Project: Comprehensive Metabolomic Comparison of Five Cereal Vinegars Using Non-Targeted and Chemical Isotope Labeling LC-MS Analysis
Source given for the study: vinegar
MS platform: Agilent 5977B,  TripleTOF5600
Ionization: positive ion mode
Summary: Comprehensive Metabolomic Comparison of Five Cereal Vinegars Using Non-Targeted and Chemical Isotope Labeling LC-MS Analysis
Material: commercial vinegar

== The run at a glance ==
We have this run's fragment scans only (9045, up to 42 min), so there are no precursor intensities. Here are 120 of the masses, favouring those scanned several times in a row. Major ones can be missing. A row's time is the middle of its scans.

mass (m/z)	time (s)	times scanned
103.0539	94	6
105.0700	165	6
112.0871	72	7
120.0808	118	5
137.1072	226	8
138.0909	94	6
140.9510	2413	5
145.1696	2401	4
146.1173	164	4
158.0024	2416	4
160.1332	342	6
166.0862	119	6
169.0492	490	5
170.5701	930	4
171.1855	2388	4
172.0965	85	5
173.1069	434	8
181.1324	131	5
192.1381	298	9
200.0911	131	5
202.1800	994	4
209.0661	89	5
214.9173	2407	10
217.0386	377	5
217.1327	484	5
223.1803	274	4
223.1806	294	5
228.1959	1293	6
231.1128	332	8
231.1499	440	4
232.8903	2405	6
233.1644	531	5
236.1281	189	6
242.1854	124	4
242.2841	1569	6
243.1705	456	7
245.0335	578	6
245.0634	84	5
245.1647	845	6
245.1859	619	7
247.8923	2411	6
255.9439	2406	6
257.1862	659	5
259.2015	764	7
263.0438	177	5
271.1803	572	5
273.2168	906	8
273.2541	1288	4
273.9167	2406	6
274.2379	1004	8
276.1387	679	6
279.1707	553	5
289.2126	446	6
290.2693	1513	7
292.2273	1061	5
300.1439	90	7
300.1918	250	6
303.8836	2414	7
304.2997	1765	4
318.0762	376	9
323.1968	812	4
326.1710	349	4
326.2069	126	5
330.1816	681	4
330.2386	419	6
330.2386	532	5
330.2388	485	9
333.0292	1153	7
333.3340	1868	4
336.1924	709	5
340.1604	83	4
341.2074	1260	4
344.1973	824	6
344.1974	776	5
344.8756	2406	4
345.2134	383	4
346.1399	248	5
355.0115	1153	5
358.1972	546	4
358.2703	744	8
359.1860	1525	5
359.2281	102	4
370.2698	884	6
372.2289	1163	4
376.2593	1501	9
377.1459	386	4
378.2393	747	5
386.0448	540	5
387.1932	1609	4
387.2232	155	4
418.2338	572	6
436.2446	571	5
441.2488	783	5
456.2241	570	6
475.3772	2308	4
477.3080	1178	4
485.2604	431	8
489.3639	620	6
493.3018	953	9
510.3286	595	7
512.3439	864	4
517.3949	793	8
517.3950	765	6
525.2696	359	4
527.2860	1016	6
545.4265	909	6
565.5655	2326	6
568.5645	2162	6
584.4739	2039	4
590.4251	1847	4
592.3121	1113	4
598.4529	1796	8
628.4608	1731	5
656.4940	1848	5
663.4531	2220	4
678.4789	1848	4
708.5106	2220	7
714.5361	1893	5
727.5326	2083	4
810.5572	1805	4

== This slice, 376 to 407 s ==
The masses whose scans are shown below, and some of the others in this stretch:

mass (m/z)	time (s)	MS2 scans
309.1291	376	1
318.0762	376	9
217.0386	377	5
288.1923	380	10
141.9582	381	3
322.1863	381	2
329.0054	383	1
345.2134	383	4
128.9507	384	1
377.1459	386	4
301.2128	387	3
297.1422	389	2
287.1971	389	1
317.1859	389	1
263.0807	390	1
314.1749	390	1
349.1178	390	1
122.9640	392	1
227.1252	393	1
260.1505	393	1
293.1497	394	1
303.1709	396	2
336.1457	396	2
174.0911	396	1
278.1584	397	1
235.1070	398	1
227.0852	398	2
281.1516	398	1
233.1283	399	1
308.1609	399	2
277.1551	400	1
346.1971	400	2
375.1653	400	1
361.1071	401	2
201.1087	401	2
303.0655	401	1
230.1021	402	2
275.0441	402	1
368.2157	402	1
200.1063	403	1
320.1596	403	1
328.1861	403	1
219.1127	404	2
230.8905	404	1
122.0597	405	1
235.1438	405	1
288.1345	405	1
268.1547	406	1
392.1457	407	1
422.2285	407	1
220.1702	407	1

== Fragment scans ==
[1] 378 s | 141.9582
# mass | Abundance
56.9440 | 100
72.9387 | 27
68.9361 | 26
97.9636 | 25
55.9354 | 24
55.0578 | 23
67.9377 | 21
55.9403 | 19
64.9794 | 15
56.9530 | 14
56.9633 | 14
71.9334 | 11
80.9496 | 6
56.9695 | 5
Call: Reads as inorganic or metal-containing ion. A better scan would help confirm this.

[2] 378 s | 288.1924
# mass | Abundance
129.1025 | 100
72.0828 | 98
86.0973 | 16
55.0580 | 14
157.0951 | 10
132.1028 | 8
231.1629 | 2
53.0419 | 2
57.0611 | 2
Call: Best ion formula, uncertain: C13H26N3O4+. This spectrum alone may not be enough to confirm it. Much of the strong signal is not assigned to this ion.

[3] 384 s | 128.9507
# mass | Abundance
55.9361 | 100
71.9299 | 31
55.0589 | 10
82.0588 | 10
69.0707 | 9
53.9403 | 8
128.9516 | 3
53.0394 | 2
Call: Reads as inorganic or metal-containing ion.

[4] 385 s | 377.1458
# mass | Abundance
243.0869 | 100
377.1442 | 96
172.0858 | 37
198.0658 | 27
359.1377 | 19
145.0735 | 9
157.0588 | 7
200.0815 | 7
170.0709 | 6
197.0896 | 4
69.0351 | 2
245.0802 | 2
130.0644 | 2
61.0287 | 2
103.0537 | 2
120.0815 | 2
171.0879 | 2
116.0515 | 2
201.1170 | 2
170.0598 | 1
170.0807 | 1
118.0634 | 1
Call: Level 2: Riboflavin | C17H20N4O6 | [M+H]+ | Cc1cc2nc3c(=O)[nH]c(=O)nc-3n(CC(O)C(O)C(O)CO)c2cc1C. Compound class: Pteridines and derivatives.
Annotated peaks:
  198.0658 = C11H8N3O+
  200.0815 = C11H10N3O+
  359.1377 = C17H19N4O5+ (loss of H2O)
  377.1442 = C17H21N4O6+ precursor

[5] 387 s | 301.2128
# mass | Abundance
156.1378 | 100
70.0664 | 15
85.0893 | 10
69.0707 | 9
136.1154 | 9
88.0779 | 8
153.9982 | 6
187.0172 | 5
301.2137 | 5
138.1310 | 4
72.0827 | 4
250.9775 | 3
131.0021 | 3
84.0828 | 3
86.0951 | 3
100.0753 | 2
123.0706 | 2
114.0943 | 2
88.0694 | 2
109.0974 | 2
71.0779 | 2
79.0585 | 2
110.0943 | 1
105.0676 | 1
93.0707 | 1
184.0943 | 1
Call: Small ions: 69.0707 C5H9+. Ranked ion formulas (unconfirmed): C15H29N2O4+ 0.12.

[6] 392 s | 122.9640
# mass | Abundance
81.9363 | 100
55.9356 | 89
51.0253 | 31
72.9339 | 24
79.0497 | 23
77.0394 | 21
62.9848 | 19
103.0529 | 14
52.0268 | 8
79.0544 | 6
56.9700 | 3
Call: Reads as inorganic or metal-containing ion.

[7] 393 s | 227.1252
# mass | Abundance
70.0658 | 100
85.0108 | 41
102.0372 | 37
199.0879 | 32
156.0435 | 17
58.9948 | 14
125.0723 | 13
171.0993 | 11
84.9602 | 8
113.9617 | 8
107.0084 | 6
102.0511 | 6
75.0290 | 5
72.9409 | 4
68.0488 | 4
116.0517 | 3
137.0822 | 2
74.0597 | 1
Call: Unknown.

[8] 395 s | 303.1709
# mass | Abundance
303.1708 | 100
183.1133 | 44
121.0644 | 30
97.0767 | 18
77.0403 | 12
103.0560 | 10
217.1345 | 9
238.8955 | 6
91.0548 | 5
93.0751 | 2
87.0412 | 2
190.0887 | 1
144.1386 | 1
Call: Ion C17H23N2O3+, likely [M+H]+ of C17H22N2O3; structure open.
Annotated peaks:
  91.0548 = C7H7+
  97.0767 = C5H9N2+
  121.0644 = C8H9O+
  183.1133 = C9H15N2O2+
  217.1345 = C13H17N2O+ (loss of C4H6O2)
  303.1708 = C17H23N2O3+ precursor

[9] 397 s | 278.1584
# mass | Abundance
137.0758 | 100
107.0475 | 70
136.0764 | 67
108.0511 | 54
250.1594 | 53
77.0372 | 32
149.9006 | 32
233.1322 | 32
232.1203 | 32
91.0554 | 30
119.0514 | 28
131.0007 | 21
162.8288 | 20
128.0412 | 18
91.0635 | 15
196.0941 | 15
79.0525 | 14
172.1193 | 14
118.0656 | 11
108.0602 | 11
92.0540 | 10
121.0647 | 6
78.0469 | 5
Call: Small ions: 136.0764 C8H10NO+, 118.0656 C8H8N+, 91.0554 C7H7+. Commonly read as 136.0764 (tyrosine immonium), 91.0554 (benzyl or tropylium), though other structures fit.

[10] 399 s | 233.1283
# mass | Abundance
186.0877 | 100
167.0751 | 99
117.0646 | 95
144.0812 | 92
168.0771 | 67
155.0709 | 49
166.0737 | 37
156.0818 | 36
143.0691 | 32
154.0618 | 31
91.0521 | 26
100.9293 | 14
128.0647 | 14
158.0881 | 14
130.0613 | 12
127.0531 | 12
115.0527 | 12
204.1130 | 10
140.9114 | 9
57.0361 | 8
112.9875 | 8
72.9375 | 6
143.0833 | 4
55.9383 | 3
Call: Best ion formula, uncertain: C13H17N2O2+. A better scan would help confirm this. Much of the strong signal is not assigned to this ion.

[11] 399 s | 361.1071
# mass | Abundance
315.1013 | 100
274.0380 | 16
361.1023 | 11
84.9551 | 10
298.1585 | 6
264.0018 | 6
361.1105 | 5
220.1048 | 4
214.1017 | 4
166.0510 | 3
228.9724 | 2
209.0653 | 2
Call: Losses from the precursor: CH2O2 to 315.1013. Ranked ion formulas (unconfirmed): C14H21N2O7S+ 0.19.

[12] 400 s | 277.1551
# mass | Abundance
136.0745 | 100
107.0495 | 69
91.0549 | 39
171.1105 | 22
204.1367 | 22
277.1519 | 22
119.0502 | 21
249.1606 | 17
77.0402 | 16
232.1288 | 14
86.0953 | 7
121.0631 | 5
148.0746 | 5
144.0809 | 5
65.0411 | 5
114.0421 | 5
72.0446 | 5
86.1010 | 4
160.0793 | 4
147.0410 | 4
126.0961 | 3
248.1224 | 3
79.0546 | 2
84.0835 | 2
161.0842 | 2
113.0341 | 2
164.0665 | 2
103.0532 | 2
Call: Putatively Cyclo(Tyr-Leu) (C15H20N2O3, [M+H]+): CC(C)CC1NC(=O)C(Cc2ccc(O)cc2)NC1=O Isomers are not excluded. Class: Organic acids and derivatives / Carboxylic acids and derivatives.
Annotated peaks:
  72.0446 = C3H6NO+
  79.0546 = C6H7+
  91.0549 = C7H7+
  107.0495 = C7H7O+
  113.0341 = C4H5N2O2+
  119.0502 = C8H7O+
  249.1606 = C14H21N2O2+ (loss of CO)
  277.1519 = C15H21N2O3+ precursor

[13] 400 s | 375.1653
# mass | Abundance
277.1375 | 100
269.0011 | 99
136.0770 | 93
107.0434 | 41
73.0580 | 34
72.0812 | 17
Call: Small ions: 136.0770 C8H10NO+, 72.0812 C4H10N+. Commonly read as 136.0770 (tyrosine immonium), though other structures fit.

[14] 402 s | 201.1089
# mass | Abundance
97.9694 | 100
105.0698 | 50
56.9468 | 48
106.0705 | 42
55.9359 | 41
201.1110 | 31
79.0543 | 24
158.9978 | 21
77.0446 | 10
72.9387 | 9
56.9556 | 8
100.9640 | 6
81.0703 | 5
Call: No confident match or formula.

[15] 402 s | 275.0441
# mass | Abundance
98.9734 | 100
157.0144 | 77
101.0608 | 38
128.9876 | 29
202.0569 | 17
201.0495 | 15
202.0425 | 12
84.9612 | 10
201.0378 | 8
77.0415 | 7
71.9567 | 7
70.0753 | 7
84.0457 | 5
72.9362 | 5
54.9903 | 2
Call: Losses from the precursor: C6H10O4 to 128.9876. Small ions: 101.0608 C5H9O2+.

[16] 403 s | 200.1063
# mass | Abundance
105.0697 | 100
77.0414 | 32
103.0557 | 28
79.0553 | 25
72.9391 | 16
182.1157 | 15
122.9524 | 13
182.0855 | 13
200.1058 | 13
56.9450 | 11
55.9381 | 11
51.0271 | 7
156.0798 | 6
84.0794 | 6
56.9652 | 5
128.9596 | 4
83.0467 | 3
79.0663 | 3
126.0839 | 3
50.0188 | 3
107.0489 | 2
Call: Best ion formula, uncertain: C13H14NO+. This spectrum alone may not be enough to confirm it.

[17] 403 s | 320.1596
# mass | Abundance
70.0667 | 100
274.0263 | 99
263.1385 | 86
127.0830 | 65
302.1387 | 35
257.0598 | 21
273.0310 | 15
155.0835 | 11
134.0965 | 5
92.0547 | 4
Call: Best ion formula, uncertain: C16H22N3O4+. Much of the strong signal is not assigned to this ion.

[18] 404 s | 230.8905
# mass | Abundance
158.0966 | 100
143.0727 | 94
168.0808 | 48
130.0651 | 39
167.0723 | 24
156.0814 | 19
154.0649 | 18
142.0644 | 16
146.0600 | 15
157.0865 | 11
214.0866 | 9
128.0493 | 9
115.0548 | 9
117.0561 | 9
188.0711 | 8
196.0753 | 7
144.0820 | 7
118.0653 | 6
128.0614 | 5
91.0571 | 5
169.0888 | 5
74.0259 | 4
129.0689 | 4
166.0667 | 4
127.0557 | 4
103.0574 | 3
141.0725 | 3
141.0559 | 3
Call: Unassigned.

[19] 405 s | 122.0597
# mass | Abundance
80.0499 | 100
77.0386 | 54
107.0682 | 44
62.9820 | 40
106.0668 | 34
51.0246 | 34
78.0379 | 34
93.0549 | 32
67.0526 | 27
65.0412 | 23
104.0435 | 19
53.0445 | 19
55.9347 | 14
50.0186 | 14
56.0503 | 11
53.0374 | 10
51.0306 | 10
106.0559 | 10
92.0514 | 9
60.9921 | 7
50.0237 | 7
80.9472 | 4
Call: Losses from the precursor: C2H2O to 80.0499, CH3NO to 77.0386. Small ions: 80.0499 C5H6N+, 77.0386 C6H5+, 56.0503 C3H6N+.

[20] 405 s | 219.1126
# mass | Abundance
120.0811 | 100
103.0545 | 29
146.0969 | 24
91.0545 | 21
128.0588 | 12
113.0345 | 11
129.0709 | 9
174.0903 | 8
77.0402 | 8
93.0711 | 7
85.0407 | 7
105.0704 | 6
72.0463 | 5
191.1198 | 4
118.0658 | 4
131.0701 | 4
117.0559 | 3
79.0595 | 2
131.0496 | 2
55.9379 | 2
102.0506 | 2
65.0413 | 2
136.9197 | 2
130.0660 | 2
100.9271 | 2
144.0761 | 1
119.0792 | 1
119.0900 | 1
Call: Ion C12H15N2O2+, likely [M+H]+ of C12H14N2O2; structure open. Class: Carboxylic acids and derivatives.
Annotated peaks:
  85.0407 = C3H5N2O+
  91.0545 = C7H7+
  93.0711 = C7H9+
  103.0545 = C8H7+
  105.0704 = C8H9+
  113.0345 = C4H5N2O2+
  120.0811 = C8H10N+ (loss of C4H5NO2)
  129.0709 = C10H9+ (loss of C2H6N2O2)
  146.0969 = C10H12N+ (loss of C2H3NO2)
Candidates for C12H14N2O2 [M+H]+, with the chance of each:
  42% Cyclo(L-Phe-Ala), CC1NC(=O)C(Cc2ccccc2)NC1=O
  58% not listed

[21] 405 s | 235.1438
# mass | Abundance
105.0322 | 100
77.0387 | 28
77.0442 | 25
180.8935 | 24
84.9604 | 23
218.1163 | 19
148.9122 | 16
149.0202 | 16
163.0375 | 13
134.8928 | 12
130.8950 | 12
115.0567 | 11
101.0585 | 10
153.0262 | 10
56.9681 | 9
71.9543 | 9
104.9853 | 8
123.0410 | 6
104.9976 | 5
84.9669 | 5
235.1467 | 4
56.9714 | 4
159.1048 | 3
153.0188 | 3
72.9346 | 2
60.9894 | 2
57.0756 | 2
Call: Ion C13H19N2O2+, likely [M+H]+ of C13H18N2O2; structure open.

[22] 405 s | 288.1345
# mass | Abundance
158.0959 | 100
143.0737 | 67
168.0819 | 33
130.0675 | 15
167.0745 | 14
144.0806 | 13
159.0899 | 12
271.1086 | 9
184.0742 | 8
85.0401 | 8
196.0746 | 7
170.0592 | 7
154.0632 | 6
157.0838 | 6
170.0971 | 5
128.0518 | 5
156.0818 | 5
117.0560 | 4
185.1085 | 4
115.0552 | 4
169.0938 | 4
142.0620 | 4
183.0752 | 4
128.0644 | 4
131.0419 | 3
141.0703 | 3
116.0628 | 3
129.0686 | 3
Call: Ion formula C15H18N3O3+; adduct and structure open.
Annotated peaks:
  85.0401 = C3H5N2O+
  115.0552 = C9H7+
  143.0737 = C10H9N+•
  144.0806 = C10H10N+
  156.0818 = C11H10N+
  158.0959 = C11H12N+
  167.0745 = C12H9N+•
  168.0819 = C12H10N+
  170.0592 = C11H8NO+
  170.0971 = C12H12N+
  185.1085 = C12H13N2+
  271.1086 = C15H15N2O3+ (loss of NH3)

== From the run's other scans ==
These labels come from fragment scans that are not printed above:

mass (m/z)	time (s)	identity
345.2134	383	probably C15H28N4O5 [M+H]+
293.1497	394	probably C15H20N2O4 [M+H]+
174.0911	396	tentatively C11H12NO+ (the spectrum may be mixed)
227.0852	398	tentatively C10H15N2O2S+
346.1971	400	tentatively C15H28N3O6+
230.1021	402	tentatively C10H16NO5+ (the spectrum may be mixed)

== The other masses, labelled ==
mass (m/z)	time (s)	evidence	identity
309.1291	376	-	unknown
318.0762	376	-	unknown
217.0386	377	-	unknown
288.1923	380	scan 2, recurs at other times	tentatively C13H26N3O4+ (the spectrum may be mixed) (perhaps background, or a peak's tail)
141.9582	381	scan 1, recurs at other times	probably an inorganic or metal-containing ion (perhaps background, or a peak's tail)
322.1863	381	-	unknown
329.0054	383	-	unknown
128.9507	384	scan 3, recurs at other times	probably an inorganic or metal-containing ion (perhaps background, or a peak's tail)
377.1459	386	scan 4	putatively Riboflavin, C17H20N4O6 [M+H]+
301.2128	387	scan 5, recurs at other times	unknown (perhaps background, or a peak's tail)
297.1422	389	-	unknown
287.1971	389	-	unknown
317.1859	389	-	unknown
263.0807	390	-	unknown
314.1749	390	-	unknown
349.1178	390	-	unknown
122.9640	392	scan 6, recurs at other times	probably an inorganic or metal-containing ion (perhaps background, or a peak's tail)
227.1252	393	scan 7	unknown
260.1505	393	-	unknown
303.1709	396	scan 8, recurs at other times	probably C17H22N2O3 [M+H]+ (perhaps background, or a peak's tail)
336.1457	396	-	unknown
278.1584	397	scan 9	unknown
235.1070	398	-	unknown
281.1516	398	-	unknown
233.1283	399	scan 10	tentatively C13H17N2O2+ (the spectrum may be mixed)
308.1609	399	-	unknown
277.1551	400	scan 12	putatively Cyclo(Tyr-Leu) or an isomer, C15H20N2O3 [M+H]+
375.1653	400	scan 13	unknown
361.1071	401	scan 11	unknown
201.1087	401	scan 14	unknown
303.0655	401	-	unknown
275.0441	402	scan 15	unknown
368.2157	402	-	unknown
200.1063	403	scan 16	tentatively C13H14NO+
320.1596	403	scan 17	tentatively C16H22N3O4+ (the spectrum may be mixed)
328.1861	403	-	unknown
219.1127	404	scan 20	probably C12H14N2O2 [M+H]+
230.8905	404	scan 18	unknown
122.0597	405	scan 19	unknown
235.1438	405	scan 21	probably C13H18N2O2 [M+H]+
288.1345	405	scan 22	C15H18N3O3+
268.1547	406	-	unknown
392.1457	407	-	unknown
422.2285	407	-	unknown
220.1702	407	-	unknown